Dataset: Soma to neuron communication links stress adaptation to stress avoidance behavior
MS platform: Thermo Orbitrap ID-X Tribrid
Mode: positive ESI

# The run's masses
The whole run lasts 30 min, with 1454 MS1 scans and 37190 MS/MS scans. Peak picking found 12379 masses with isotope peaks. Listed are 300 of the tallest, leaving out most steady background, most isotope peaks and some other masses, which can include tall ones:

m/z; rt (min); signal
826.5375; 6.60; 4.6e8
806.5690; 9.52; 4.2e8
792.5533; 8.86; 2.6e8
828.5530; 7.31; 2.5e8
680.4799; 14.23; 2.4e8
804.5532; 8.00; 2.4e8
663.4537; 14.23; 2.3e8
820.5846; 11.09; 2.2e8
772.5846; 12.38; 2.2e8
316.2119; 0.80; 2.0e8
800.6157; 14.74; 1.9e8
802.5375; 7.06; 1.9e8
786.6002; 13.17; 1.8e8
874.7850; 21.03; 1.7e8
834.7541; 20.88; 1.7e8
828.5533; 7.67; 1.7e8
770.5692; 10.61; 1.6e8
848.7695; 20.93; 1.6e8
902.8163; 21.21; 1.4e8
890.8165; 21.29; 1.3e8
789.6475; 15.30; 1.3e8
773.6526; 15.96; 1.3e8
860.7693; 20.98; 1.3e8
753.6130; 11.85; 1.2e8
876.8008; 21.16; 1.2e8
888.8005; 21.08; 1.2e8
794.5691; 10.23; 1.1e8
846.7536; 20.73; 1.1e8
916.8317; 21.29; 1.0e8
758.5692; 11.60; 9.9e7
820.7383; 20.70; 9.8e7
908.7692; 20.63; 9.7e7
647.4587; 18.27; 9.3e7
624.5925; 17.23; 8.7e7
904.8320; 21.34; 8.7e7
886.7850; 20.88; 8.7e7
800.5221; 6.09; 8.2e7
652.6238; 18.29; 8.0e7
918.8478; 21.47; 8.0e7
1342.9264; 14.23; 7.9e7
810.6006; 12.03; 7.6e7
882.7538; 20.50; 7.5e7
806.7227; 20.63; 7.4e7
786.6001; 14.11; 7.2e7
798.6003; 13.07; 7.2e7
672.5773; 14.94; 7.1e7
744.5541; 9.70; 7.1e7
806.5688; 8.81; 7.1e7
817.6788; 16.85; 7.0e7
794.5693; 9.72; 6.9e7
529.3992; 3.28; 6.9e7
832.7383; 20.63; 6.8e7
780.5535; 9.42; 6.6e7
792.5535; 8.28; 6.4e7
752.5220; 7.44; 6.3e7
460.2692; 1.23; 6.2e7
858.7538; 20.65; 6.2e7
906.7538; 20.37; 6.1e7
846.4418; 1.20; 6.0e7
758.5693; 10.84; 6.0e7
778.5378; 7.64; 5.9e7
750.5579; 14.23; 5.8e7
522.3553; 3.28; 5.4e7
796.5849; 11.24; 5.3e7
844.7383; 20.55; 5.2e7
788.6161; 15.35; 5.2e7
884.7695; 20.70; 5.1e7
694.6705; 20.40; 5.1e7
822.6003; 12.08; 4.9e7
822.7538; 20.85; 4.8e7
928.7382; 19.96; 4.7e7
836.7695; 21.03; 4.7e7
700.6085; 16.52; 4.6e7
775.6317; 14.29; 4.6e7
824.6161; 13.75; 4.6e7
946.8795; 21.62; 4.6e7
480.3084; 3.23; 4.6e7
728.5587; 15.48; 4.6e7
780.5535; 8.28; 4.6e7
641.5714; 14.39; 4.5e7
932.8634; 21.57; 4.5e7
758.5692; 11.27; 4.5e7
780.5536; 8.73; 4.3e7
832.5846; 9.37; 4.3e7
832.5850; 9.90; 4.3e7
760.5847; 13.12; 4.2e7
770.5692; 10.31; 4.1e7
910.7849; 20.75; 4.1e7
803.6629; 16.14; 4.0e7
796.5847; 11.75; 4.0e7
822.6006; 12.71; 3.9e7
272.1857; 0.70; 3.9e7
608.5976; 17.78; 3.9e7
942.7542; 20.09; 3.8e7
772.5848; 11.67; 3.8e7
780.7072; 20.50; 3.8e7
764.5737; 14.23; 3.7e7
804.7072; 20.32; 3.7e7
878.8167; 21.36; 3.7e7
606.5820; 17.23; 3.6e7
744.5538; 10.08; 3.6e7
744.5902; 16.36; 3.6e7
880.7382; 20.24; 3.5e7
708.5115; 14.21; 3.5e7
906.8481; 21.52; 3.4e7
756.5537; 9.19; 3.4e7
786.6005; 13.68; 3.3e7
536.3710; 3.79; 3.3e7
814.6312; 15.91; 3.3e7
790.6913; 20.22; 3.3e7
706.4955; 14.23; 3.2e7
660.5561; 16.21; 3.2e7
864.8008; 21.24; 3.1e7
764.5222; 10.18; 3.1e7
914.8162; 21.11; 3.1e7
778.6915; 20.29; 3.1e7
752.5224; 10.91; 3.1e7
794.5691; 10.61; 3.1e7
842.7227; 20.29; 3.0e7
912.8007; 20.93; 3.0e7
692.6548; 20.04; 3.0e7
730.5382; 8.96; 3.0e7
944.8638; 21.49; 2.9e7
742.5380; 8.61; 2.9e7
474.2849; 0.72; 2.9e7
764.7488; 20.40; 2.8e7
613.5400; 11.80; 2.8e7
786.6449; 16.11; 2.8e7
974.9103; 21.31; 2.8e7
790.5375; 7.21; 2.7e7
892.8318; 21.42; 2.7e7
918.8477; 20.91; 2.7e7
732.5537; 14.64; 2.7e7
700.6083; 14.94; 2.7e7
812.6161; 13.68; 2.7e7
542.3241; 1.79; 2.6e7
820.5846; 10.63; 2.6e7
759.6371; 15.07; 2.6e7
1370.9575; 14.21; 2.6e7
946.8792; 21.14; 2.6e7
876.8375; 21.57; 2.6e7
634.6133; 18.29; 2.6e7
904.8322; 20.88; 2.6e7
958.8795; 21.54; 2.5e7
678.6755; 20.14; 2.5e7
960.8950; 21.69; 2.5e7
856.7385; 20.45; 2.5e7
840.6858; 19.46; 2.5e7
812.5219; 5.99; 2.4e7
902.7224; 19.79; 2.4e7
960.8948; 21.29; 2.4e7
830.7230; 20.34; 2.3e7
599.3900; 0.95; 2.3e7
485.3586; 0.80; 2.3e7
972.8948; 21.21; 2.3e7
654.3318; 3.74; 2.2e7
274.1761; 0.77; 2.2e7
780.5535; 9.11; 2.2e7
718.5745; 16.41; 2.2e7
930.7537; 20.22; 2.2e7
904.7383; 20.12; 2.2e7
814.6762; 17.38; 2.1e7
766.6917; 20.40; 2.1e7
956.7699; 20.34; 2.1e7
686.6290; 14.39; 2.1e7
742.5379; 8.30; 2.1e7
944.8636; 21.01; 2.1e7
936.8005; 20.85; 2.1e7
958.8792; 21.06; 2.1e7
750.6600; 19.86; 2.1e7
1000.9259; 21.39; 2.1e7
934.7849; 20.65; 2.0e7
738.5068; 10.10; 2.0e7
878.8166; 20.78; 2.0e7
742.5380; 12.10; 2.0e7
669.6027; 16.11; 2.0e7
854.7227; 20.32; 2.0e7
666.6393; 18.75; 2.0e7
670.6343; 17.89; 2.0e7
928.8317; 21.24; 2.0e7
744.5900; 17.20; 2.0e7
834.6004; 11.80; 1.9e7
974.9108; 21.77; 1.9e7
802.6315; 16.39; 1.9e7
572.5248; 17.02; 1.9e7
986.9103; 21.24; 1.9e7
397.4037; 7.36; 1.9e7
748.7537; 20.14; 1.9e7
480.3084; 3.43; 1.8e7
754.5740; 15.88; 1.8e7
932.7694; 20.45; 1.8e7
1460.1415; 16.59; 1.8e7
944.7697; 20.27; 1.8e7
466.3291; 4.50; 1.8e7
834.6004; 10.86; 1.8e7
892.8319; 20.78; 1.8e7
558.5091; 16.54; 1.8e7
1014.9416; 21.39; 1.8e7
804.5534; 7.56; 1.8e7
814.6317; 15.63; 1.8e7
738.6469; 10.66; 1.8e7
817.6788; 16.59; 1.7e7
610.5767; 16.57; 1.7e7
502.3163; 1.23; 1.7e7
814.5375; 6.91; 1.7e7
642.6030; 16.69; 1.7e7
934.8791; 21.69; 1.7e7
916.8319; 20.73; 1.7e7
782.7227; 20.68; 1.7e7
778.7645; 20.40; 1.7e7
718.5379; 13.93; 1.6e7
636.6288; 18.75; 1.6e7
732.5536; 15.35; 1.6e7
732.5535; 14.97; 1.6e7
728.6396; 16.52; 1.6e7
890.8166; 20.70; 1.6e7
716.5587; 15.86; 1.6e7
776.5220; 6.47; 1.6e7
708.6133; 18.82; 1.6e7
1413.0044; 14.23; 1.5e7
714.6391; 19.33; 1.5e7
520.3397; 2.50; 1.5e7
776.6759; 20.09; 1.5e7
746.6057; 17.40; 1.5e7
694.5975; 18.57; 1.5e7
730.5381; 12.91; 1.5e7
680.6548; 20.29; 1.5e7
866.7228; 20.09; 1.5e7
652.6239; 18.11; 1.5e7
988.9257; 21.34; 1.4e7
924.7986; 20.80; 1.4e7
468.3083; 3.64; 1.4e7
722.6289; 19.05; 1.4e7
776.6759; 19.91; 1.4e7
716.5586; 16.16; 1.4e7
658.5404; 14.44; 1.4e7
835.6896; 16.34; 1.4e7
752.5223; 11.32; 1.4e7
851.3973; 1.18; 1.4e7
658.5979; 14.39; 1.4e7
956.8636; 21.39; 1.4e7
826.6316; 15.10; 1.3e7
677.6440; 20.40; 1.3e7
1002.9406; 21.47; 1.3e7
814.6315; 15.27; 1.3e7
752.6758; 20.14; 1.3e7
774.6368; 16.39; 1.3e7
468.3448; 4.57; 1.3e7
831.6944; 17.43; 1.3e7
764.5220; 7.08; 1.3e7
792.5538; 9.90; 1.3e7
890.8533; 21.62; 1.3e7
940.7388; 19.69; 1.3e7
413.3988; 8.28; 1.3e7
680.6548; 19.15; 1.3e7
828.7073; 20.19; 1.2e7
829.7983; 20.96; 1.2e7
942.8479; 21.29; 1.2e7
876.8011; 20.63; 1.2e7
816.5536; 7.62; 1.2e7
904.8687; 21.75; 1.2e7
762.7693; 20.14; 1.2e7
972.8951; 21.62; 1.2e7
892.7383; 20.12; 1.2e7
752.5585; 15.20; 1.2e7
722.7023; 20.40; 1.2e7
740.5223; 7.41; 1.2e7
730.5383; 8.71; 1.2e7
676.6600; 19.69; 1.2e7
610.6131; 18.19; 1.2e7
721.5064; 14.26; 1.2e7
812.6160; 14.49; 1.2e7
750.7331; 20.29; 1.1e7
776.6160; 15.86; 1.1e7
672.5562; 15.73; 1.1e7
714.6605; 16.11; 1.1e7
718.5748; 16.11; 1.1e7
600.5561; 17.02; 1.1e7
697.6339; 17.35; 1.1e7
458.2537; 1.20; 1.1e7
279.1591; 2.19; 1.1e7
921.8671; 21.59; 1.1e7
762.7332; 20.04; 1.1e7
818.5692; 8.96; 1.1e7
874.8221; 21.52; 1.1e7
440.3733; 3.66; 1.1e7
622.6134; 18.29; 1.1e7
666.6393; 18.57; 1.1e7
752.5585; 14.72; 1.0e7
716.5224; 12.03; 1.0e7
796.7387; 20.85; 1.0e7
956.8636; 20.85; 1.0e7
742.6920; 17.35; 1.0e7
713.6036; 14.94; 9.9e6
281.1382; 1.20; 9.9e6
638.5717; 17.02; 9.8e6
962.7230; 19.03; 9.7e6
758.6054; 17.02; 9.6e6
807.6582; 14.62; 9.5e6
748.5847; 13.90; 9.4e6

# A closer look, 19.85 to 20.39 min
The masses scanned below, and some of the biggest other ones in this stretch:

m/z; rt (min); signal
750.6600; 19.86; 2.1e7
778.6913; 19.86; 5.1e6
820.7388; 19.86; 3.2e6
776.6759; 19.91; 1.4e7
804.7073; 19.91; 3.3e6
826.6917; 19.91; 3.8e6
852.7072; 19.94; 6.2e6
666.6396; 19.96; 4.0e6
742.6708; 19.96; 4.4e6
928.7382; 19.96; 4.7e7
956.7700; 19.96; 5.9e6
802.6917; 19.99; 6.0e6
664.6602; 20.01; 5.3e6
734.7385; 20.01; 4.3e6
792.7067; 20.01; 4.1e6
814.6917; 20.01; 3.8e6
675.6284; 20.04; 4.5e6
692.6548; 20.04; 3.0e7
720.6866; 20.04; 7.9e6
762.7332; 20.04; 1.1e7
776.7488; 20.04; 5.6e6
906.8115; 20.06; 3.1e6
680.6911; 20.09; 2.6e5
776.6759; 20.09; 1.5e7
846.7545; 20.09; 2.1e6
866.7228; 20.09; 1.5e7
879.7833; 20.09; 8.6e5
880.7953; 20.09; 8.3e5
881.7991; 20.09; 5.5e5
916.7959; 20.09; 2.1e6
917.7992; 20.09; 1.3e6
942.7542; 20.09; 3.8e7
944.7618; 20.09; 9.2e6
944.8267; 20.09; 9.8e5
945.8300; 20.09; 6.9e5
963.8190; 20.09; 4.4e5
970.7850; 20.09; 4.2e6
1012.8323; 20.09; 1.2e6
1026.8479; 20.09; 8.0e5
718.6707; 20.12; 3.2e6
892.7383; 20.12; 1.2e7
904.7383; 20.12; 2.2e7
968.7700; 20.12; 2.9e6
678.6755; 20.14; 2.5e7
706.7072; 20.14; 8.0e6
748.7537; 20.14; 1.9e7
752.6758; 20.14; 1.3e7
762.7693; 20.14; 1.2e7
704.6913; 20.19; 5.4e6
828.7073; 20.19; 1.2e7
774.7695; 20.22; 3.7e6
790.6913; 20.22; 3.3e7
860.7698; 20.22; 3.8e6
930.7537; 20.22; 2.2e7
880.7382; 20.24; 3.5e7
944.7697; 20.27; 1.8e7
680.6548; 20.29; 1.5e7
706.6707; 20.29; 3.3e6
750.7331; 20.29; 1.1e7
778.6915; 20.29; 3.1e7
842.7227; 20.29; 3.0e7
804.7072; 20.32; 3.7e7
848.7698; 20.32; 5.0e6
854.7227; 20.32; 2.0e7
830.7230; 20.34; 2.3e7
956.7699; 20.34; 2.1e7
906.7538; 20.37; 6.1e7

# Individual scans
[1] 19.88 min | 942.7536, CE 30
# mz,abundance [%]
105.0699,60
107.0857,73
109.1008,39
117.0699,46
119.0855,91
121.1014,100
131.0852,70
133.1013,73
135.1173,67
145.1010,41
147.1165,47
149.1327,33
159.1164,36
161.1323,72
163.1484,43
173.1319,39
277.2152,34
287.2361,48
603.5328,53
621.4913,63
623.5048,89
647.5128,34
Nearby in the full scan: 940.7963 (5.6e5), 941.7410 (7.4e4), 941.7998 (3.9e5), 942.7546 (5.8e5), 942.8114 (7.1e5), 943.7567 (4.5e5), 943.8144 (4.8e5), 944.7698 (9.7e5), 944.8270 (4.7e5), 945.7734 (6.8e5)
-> The ion is C61H100NO6+. Likely class: Glycerolipids.
Peak formulas, by exact mass: 623.5048 C44H65NO+• | 603.5328 C39H71O4+ | 287.2361 C20H31O+ | 277.2152 C18H29O2+ | 173.1319 C13H17+ | 163.1484 C12H19+ | 161.1323 C12H17+ | 159.1164 C12H15+ | 149.1327 C11H17+ | 147.1165 C11H15+ | 145.1010 C11H13+ | 135.1173 C10H15+ | 133.1013 C10H13+ | 131.0852 C10H11+ | 121.1014 C9H13+ | 119.0855 C9H11+ | 117.0699 C9H9+ | 109.1008 C8H13+ | 107.0857 C8H11+ | 105.0699 C8H9+

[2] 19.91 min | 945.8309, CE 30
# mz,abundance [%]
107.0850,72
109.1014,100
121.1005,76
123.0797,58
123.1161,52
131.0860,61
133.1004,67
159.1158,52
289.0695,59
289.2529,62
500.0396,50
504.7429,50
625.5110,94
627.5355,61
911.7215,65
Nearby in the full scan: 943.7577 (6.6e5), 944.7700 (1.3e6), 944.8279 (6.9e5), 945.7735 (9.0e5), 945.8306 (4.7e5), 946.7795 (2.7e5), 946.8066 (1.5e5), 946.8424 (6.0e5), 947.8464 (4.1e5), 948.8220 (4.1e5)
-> Ion formula probably C59H110NO7+. The selected precursor is its M+1 isotope peak. The spectrum may be mixed.

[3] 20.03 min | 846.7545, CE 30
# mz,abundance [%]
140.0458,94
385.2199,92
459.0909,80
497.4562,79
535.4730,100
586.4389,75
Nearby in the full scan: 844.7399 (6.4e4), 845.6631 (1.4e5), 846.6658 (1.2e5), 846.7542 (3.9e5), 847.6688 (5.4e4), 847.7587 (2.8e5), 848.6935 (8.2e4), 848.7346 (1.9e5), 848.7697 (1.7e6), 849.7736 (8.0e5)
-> Ion formula probably C53H100NO6+.

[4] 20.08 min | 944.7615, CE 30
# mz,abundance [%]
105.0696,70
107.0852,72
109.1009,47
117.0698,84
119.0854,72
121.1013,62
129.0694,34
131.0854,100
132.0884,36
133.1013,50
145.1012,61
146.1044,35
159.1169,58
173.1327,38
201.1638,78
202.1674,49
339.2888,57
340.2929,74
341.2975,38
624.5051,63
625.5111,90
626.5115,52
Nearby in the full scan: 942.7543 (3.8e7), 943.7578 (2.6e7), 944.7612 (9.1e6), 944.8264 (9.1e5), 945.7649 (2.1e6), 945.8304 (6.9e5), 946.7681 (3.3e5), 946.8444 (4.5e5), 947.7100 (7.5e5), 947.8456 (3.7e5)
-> Ion formula probably C61H100NO6+. Likely class: Glycerolipids. The selected precursor is its M+2 isotope peak.

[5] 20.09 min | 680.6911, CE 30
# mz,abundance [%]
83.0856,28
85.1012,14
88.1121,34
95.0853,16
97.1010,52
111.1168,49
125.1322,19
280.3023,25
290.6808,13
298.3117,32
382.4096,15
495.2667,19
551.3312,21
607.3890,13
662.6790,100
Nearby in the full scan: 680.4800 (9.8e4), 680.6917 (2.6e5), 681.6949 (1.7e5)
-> Ion C44H90NO3+, likely [M+H]+ of C44H89NO3; structure open. Likely class: Sphingolipids.
Peak formulas, by exact mass: 662.6790 C44H88NO2+ (loss of H2O) | 125.1322 C9H17+ | 111.1168 C8H15+ | 97.1010 C7H13+ | 95.0853 C7H11+ | 88.1121 C5H14N+ | 85.1012 C6H13+ | 83.0856 C6H11+

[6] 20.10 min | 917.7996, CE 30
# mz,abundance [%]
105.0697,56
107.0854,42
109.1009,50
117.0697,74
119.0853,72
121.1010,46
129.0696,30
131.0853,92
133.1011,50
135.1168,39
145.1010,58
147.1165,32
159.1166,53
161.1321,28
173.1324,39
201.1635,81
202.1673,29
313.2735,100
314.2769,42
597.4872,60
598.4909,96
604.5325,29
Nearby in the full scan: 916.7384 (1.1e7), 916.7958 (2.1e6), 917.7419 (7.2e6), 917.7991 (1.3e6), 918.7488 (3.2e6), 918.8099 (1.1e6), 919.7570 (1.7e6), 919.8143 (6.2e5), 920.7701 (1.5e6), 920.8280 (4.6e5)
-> Ion formula probably C57H106NO7+. The spectrum may be mixed.

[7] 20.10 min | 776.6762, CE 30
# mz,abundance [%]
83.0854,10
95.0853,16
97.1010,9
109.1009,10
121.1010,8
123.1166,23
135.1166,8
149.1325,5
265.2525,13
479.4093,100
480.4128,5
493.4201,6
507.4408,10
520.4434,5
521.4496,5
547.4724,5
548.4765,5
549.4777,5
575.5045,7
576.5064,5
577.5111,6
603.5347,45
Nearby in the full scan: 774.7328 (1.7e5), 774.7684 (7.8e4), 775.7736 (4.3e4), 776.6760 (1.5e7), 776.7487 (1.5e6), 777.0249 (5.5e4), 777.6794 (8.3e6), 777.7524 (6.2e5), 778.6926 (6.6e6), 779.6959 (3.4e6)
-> Ion formula probably C48H90NO6+.
Peak formulas, by exact mass: 603.5347 C39H71O4+ | 547.4724 C35H63O4+ | 507.4408 C32H59O4+ | 479.4093 C30H55O4+ | 265.2525 C18H33O+ | 149.1325 C11H17+ | 135.1166 C10H15+ | 123.1166 C9H15+ | 121.1010 C9H13+ | 109.1009 C8H13+ | 97.1010 C7H13+ | 95.0853 C7H11+ | 83.0854 C6H11+

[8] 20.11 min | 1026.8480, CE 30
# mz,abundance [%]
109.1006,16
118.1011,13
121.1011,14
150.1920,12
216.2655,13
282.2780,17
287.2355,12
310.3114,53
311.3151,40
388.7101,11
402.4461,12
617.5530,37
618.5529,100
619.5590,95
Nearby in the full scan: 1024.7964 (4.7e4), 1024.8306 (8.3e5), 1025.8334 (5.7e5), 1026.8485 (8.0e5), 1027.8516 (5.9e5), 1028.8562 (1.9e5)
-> By mass alone: 121.1011 C9H13+, 109.1006 C8H13+.

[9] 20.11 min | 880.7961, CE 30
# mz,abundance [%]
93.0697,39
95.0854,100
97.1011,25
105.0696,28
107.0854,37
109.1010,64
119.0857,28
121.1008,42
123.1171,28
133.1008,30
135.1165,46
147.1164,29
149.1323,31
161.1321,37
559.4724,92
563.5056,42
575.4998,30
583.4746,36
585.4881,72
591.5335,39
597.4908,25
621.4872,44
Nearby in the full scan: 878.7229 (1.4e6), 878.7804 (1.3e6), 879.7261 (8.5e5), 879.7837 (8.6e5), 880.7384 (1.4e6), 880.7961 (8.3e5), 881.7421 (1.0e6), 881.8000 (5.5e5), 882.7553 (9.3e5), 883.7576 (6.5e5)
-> By mass alone: 161.1321 C12H17+, 149.1323 C11H17+, 147.1164 C11H15+, 135.1165 C10H15+, 133.1008 C10H13+, 123.1171 C9H15+, 121.1008 C9H13+, 119.0857 C9H11+, 109.1010 C8H13+, 107.0854 C8H11+, 105.0696 C8H9+, 97.1011 C7H13+, 95.0854 C7H11+, 93.0697 C7H9+. The spectrum may be mixed.

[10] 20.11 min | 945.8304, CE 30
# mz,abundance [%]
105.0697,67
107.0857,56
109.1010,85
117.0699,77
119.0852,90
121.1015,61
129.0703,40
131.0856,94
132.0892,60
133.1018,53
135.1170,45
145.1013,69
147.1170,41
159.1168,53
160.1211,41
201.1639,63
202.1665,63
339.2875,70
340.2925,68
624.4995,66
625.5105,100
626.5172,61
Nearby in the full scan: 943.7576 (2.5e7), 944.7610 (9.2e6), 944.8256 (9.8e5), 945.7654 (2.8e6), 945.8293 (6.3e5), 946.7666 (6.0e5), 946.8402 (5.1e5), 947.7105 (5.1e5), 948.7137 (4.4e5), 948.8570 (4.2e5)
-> Ion formula probably C63H109O5+. The spectrum may be mixed.
Peak formulas, by exact mass: 201.1639 C15H21+ | 159.1168 C12H15+ | 147.1170 C11H15+ | 145.1013 C11H13+ | 135.1170 C10H15+ | 133.1018 C10H13+ | 131.0856 C10H11+ | 129.0703 C10H9+ | 121.1015 C9H13+ | 119.0852 C9H11+ | 117.0699 C9H9+ | 109.1010 C8H13+ | 107.0857 C8H11+ | 105.0697 C8H9+

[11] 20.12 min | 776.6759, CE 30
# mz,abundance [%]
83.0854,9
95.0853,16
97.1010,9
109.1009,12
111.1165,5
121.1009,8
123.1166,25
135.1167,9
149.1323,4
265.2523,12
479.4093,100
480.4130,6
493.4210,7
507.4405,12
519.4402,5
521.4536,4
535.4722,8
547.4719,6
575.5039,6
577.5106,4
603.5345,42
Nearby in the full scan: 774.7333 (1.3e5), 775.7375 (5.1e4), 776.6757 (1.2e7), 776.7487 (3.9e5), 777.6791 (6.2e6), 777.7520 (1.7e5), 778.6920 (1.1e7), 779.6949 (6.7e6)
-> Ion formula probably C48H90NO6+.
Peak formulas, by exact mass: 603.5345 C39H71O4+ | 575.5039 C37H67O4+ | 547.4719 C35H63O4+ | 535.4722 C34H63O4+ | 519.4402 C33H59O4+ | 507.4405 C32H59O4+ | 479.4093 C30H55O4+ | 265.2523 C18H33O+ | 149.1323 C11H17+ | 135.1167 C10H15+ | 123.1166 C9H15+ | 121.1009 C9H13+ | 111.1165 C8H15+ | 109.1009 C8H13+ | 97.1010 C7H13+ | 95.0853 C7H11+ | 83.0854 C6H11+

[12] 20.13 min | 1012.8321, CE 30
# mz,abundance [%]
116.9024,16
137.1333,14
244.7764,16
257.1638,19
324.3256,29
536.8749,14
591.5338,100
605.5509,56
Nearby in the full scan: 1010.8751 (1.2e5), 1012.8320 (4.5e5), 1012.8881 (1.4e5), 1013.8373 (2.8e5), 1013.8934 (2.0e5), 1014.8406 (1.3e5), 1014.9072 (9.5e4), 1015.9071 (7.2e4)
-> Ion C59H115NO9P+, likely [M+H]+ of C59H114NO9P; structure open. Likely class: Glycerophospholipids. A better scan would help confirm this.
Ranked candidates for C59H114NO9P [M+H]+: CCCCCCCCC=CCCCCCCCC(=O)OC(COC(=O)CCCCCCCCCCCCCCCCC)COP(=O)(O)OCCNC(=O)CCCCCCCCCCCCCCCCC: 36% | CCCCCCCCC=CCCCCCCCCCCCCCCCC(=O)OC(COC(=O)CCCCCCCCC)COP(=O)(O)OCCNC(=O)CCCCCCCCCCCCCCCCC: 3% | not listed: 61%
Peak formulas, by exact mass: 605.5509 C39H73O4+ | 591.5338 C38H71O4+ | 324.3256 C21H42NO+

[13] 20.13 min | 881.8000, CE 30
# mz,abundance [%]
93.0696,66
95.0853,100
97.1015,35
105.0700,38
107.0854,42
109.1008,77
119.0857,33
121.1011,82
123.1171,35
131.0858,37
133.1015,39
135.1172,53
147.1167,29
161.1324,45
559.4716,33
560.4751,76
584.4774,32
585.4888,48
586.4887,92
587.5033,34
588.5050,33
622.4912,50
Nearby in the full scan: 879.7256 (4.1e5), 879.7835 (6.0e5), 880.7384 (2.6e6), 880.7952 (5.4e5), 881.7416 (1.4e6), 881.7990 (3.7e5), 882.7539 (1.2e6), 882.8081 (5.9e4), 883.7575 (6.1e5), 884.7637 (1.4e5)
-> By mass alone: 161.1324 C12H17+, 147.1167 C11H15+, 131.0858 C10H11+, 123.1171 C9H15+, 121.1011 C9H13+, 119.0857 C9H11+, 109.1008 C8H13+, 107.0854 C8H11+, 105.0700 C8H9+, 97.1015 C7H13+, 95.0853 C7H11+, 93.0696 C7H9+. The spectrum may be mixed.

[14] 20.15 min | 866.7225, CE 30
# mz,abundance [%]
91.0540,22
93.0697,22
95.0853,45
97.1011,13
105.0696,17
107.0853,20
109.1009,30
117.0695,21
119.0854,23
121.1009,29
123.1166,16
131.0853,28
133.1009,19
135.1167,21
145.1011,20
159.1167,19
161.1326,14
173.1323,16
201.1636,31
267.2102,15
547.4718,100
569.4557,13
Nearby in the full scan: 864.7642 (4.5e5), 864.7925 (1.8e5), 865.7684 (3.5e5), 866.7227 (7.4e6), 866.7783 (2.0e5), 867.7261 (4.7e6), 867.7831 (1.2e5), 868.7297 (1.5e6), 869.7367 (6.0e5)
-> triacylglycerol; TG 52:7; C55H92O6; [M+NH4]+.
Peak formulas, by exact mass: 569.4557 C37H61O4+ | 547.4718 C35H63O4+ | 267.2102 C20H27+ | 201.1636 C15H21+ | 173.1323 C13H17+ | 161.1326 C12H17+ | 159.1167 C12H15+ | 145.1011 C11H13+ | 135.1167 C10H15+ | 133.1009 C10H13+ | 131.0853 C10H11+ | 123.1166 C9H15+ | 121.1009 C9H13+ | 119.0854 C9H11+ | 117.0695 C9H9+ | 109.1009 C8H13+ | 107.0853 C8H11+ | 105.0696 C8H9+ | 97.1011 C7H13+ | 95.0853 C7H11+ | 93.0697 C7H9+ | 91.0540 C7H7+

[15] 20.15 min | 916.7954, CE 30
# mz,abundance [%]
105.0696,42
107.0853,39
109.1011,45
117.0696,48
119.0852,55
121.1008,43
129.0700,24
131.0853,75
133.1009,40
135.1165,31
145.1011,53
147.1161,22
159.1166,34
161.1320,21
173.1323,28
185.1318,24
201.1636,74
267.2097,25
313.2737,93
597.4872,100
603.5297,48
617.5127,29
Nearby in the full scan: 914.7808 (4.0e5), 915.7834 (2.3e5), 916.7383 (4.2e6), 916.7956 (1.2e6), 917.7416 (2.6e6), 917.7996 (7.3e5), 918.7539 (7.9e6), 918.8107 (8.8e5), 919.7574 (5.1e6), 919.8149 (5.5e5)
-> Ion formula probably C57H106NO7+. The spectrum may be mixed.
Peak formulas, by exact mass: 617.5127 C39H69O5+ | 313.2737 C19H37O3+ | 267.2097 C20H27+ | 201.1636 C15H21+ | 185.1318 C14H17+ | 173.1323 C13H17+ | 161.1320 C12H17+ | 159.1166 C12H15+ | 147.1161 C11H15+ | 145.1011 C11H13+ | 135.1165 C10H15+ | 133.1009 C10H13+ | 131.0853 C10H11+ | 129.0700 C10H9+ | 121.1008 C9H13+ | 119.0852 C9H11+ | 117.0696 C9H9+ | 109.1011 C8H13+ | 107.0853 C8H11+ | 105.0696 C8H9+

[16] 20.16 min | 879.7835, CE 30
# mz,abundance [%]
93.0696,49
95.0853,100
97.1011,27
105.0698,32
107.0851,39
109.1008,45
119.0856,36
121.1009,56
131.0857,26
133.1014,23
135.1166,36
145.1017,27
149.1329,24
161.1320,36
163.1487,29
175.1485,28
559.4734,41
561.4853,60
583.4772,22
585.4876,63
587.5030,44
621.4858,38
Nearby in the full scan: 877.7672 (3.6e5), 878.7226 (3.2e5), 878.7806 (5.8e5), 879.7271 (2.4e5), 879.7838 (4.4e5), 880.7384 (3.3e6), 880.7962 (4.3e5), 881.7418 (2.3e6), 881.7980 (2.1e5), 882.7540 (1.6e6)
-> Ion formula probably C54H104NO7+. The selected precursor is its M+1 isotope peak.

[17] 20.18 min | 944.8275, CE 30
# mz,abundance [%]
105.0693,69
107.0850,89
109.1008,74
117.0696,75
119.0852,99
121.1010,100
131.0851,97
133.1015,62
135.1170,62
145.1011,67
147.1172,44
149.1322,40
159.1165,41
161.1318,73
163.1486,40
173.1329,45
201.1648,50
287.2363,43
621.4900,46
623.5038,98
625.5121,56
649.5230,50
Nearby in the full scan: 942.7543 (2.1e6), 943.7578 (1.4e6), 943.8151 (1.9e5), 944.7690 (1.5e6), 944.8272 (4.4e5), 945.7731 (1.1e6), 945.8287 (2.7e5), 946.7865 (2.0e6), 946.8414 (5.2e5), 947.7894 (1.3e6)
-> By mass alone: 161.1318 C12H17+, 159.1165 C12H15+, 149.1322 C11H17+, 145.1011 C11H13+, 135.1170 C10H15+, 131.0851 C10H11+, 121.1010 C9H13+, 119.0852 C9H11+, 117.0696 C9H9+, 109.1008 C8H13+, 107.0850 C8H11+, 105.0693 C8H9+. The spectrum may be mixed.

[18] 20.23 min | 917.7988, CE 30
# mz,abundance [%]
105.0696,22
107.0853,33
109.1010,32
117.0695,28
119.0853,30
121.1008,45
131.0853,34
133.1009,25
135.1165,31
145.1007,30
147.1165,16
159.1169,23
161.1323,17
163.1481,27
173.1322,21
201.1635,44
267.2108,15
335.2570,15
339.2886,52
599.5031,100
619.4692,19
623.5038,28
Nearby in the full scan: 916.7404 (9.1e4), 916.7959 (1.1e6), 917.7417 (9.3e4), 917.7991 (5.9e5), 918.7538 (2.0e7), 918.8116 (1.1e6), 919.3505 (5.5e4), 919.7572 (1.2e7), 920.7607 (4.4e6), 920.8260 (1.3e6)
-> Ion formula probably C57H106NO7+.

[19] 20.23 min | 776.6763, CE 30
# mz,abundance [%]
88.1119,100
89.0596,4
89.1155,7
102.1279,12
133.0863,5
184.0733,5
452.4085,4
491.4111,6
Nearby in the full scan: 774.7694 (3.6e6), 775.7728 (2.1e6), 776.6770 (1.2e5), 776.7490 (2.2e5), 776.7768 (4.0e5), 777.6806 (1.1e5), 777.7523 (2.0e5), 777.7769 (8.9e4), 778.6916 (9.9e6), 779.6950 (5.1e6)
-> Ion formula probably C48H90NO6+. Likely class: Glycerolipids. The spectrum may be mixed.
Peak formulas, by exact mass: 452.4085 C28H54NO3+

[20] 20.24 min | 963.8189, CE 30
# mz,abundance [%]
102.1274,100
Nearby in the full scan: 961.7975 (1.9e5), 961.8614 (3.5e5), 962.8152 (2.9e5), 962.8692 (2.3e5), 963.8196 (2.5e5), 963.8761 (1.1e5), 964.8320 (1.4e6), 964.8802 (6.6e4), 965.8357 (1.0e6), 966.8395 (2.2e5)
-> Ion formula probably C62H108NO6+. The selected precursor is its M+1 isotope peak.

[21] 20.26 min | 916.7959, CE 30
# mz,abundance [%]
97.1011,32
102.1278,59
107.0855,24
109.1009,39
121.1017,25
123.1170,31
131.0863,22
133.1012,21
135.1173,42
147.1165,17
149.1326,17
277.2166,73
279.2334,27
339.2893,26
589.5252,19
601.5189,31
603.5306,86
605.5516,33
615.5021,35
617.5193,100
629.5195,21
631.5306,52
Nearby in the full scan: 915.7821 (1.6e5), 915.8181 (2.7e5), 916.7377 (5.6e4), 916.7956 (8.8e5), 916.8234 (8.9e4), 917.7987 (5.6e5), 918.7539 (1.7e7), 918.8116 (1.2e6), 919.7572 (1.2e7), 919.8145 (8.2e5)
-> Ion formula probably C57H106NO7+.
Peak formulas, by exact mass: 601.5189 C39H69O4+ | 339.2893 C21H39O3+ | 277.2166 C18H29O2+ | 149.1326 C11H17+ | 147.1165 C11H15+ | 135.1173 C10H15+ | 133.1012 C10H13+ | 123.1170 C9H15+ | 121.1017 C9H13+ | 109.1009 C8H13+ | 107.0855 C8H11+ | 97.1011 C7H13+

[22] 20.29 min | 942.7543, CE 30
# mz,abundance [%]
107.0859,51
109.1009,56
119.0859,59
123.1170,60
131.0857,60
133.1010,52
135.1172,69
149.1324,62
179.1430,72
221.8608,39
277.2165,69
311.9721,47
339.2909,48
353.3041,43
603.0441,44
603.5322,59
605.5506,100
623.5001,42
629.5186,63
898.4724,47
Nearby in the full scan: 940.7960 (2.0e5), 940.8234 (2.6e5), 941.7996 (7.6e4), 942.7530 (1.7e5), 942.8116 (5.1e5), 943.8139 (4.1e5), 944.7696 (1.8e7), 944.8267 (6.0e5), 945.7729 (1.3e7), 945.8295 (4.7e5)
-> The ion is C61H100NO6+. Likely class: Glycerolipids.
Peak formulas, by exact mass: 605.5506 C39H73O4+ | 603.5322 C39H71O4+ | 353.3041 C22H41O3+ | 339.2909 C24H37N+• | 277.2165 C18H29O2+ | 179.1430 C12H19O+ | 149.1324 C11H17+ | 135.1172 C10H15+ | 133.1010 C10H13+ | 131.0857 C10H11+ | 123.1170 C9H15+ | 119.0859 C9H11+ | 109.1009 C8H13+ | 107.0859 C8H11+

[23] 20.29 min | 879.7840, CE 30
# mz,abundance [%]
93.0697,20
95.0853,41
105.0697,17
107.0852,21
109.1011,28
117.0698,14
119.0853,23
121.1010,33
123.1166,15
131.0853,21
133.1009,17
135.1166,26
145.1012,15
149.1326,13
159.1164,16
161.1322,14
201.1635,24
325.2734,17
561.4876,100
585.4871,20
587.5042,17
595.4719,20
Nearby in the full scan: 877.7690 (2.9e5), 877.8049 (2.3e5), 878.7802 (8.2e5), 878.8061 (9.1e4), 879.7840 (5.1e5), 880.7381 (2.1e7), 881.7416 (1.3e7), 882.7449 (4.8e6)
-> Ion formula probably C54H104NO7+. The selected precursor is its M+1 isotope peak.

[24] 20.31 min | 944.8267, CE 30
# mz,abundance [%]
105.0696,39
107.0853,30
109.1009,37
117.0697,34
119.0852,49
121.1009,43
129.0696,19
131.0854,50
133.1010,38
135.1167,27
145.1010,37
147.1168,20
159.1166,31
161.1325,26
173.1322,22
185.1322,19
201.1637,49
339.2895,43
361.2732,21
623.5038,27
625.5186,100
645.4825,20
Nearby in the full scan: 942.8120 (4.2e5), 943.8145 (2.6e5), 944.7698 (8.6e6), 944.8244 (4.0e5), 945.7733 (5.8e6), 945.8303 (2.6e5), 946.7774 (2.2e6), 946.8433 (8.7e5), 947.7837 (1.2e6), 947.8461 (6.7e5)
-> By mass alone: 173.1322 C13H17+, 161.1325 C12H17+, 159.1166 C12H15+, 147.1168 C11H15+, 145.1010 C11H13+, 135.1167 C10H15+, 133.1010 C10H13+, 131.0854 C10H11+, 129.0696 C10H9+, 121.1009 C9H13+, 119.0852 C9H11+, 117.0697 C9H9+, 109.1009 C8H13+, 107.0853 C8H11+, 105.0696 C8H9+. The spectrum may be mixed.

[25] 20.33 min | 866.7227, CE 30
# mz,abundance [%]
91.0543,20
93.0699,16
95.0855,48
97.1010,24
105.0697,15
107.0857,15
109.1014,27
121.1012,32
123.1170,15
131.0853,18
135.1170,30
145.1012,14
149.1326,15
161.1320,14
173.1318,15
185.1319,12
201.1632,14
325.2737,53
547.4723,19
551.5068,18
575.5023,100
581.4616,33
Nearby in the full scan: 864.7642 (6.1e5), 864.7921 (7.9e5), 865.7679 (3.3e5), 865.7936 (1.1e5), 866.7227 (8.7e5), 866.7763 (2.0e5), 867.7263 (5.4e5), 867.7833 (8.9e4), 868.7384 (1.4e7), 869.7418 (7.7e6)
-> Ion formula probably C55H96NO6+.
Peak formulas, by exact mass: 575.5023 C37H67O4+ | 547.4723 C35H63O4+ | 325.2737 C20H37O3+ | 201.1632 C15H21+ | 185.1319 C14H17+ | 173.1318 C13H17+ | 161.1320 C12H17+ | 149.1326 C11H17+ | 145.1012 C11H13+ | 135.1170 C10H15+ | 131.0853 C10H11+ | 123.1170 C9H15+ | 121.1012 C9H13+ | 109.1014 C8H13+ | 107.0857 C8H11+ | 105.0697 C8H9+ | 97.1010 C7H13+ | 95.0855 C7H11+ | 93.0699 C7H9+ | 91.0543 C7H7+

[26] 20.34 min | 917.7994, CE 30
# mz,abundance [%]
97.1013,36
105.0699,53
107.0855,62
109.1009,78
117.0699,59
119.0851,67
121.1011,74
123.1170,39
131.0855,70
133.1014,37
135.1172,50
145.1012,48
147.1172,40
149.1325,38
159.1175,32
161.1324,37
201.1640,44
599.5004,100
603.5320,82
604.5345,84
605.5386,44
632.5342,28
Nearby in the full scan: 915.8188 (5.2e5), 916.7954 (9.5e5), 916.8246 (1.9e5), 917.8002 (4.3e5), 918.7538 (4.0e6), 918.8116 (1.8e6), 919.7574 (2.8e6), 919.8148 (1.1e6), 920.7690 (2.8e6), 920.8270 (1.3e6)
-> Ion formula probably C57H106NO7+. The selected precursor is its M+1 isotope peak.

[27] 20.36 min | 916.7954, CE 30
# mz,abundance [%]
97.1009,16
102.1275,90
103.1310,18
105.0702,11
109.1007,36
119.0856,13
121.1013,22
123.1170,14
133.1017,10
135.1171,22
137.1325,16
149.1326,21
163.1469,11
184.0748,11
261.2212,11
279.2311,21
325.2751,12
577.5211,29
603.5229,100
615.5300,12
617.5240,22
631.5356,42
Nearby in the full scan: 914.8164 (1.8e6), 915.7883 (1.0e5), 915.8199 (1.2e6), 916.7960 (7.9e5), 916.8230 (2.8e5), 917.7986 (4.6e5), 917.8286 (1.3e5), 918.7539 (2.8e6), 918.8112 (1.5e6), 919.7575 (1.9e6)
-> Ion formula probably C57H106NO7+. Likely class: Glycerolipids.
Peak formulas, by exact mass: 325.2751 C23H35N+• | 279.2311 C18H31O2+ | 261.2212 C18H29O+ | 184.0748 C12H10NO+ | 163.1469 C12H19+ | 149.1326 C11H17+ | 137.1325 C10H17+ | 135.1171 C10H15+ | 133.1017 C10H13+ | 123.1170 C9H15+ | 121.1013 C9H13+ | 119.0856 C9H11+ | 109.1007 C8H13+ | 105.0702 C8H9+ | 97.1009 C7H13+

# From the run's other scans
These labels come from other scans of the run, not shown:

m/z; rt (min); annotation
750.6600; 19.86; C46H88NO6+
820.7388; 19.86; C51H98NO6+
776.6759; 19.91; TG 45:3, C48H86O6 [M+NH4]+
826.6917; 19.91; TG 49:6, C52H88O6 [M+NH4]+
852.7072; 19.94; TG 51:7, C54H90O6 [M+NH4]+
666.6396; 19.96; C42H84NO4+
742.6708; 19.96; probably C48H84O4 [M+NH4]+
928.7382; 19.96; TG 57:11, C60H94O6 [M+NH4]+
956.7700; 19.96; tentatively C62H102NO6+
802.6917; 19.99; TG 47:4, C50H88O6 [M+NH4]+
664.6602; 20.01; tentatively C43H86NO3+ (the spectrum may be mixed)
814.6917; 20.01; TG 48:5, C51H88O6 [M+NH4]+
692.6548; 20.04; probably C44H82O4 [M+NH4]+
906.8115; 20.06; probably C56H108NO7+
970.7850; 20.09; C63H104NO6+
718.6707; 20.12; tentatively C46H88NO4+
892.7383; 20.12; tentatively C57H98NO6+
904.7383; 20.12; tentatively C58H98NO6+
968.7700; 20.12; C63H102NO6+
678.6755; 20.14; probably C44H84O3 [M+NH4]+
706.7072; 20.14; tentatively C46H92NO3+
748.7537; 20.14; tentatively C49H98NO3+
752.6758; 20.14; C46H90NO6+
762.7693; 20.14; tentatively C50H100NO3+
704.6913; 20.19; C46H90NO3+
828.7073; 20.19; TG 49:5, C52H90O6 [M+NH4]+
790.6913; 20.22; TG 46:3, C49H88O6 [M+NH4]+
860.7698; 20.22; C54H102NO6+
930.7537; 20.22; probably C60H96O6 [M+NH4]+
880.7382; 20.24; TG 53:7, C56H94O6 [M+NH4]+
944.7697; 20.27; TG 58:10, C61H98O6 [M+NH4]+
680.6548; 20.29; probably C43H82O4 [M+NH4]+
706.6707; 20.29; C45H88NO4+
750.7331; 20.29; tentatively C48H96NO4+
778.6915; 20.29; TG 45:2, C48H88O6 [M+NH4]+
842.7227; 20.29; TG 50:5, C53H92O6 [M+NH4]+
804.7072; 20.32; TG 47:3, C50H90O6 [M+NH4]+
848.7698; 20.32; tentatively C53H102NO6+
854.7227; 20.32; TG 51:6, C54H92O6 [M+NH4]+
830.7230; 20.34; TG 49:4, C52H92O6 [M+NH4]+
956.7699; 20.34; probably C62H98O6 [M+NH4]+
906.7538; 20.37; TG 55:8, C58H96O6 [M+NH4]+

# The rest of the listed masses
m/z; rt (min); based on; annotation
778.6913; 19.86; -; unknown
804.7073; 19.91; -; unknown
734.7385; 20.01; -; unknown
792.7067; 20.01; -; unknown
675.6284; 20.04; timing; probably [M+H]+ of the molecule that gives 692.6548 (C44H82O4)
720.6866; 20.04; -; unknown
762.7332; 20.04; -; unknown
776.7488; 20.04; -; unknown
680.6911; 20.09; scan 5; probably C44H89NO3 [M+H]+
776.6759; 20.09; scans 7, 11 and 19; tentatively C48H90NO6+
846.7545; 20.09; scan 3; tentatively C53H100NO6+
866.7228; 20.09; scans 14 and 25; TG 52:7, C55H92O6 [M+NH4]+
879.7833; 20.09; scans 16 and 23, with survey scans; probably an isotope peak of 878.7803
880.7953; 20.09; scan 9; unknown
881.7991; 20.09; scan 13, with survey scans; probably an isotope peak of 880.7953
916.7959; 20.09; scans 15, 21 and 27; tentatively C57H106NO7+ (the spectrum may be mixed)
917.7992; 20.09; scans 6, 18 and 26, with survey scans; probably an isotope peak of 916.7959
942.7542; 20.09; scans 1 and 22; C61H100NO6+
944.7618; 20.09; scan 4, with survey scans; probably an isotope peak of 942.7542
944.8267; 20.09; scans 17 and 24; unknown
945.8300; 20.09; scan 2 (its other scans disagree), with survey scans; probably an isotope peak of 944.8267
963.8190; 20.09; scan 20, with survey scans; probably an isotope peak of 962.8149
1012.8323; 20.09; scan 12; probably C59H114NO9P [M+H]+
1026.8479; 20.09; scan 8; unknown
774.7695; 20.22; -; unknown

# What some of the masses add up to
- At 20.04 min, 2 masses probably come from one molecule, C44H82O4: 692.6548 [M+NH4]+ and 675.6284 [M+H]+.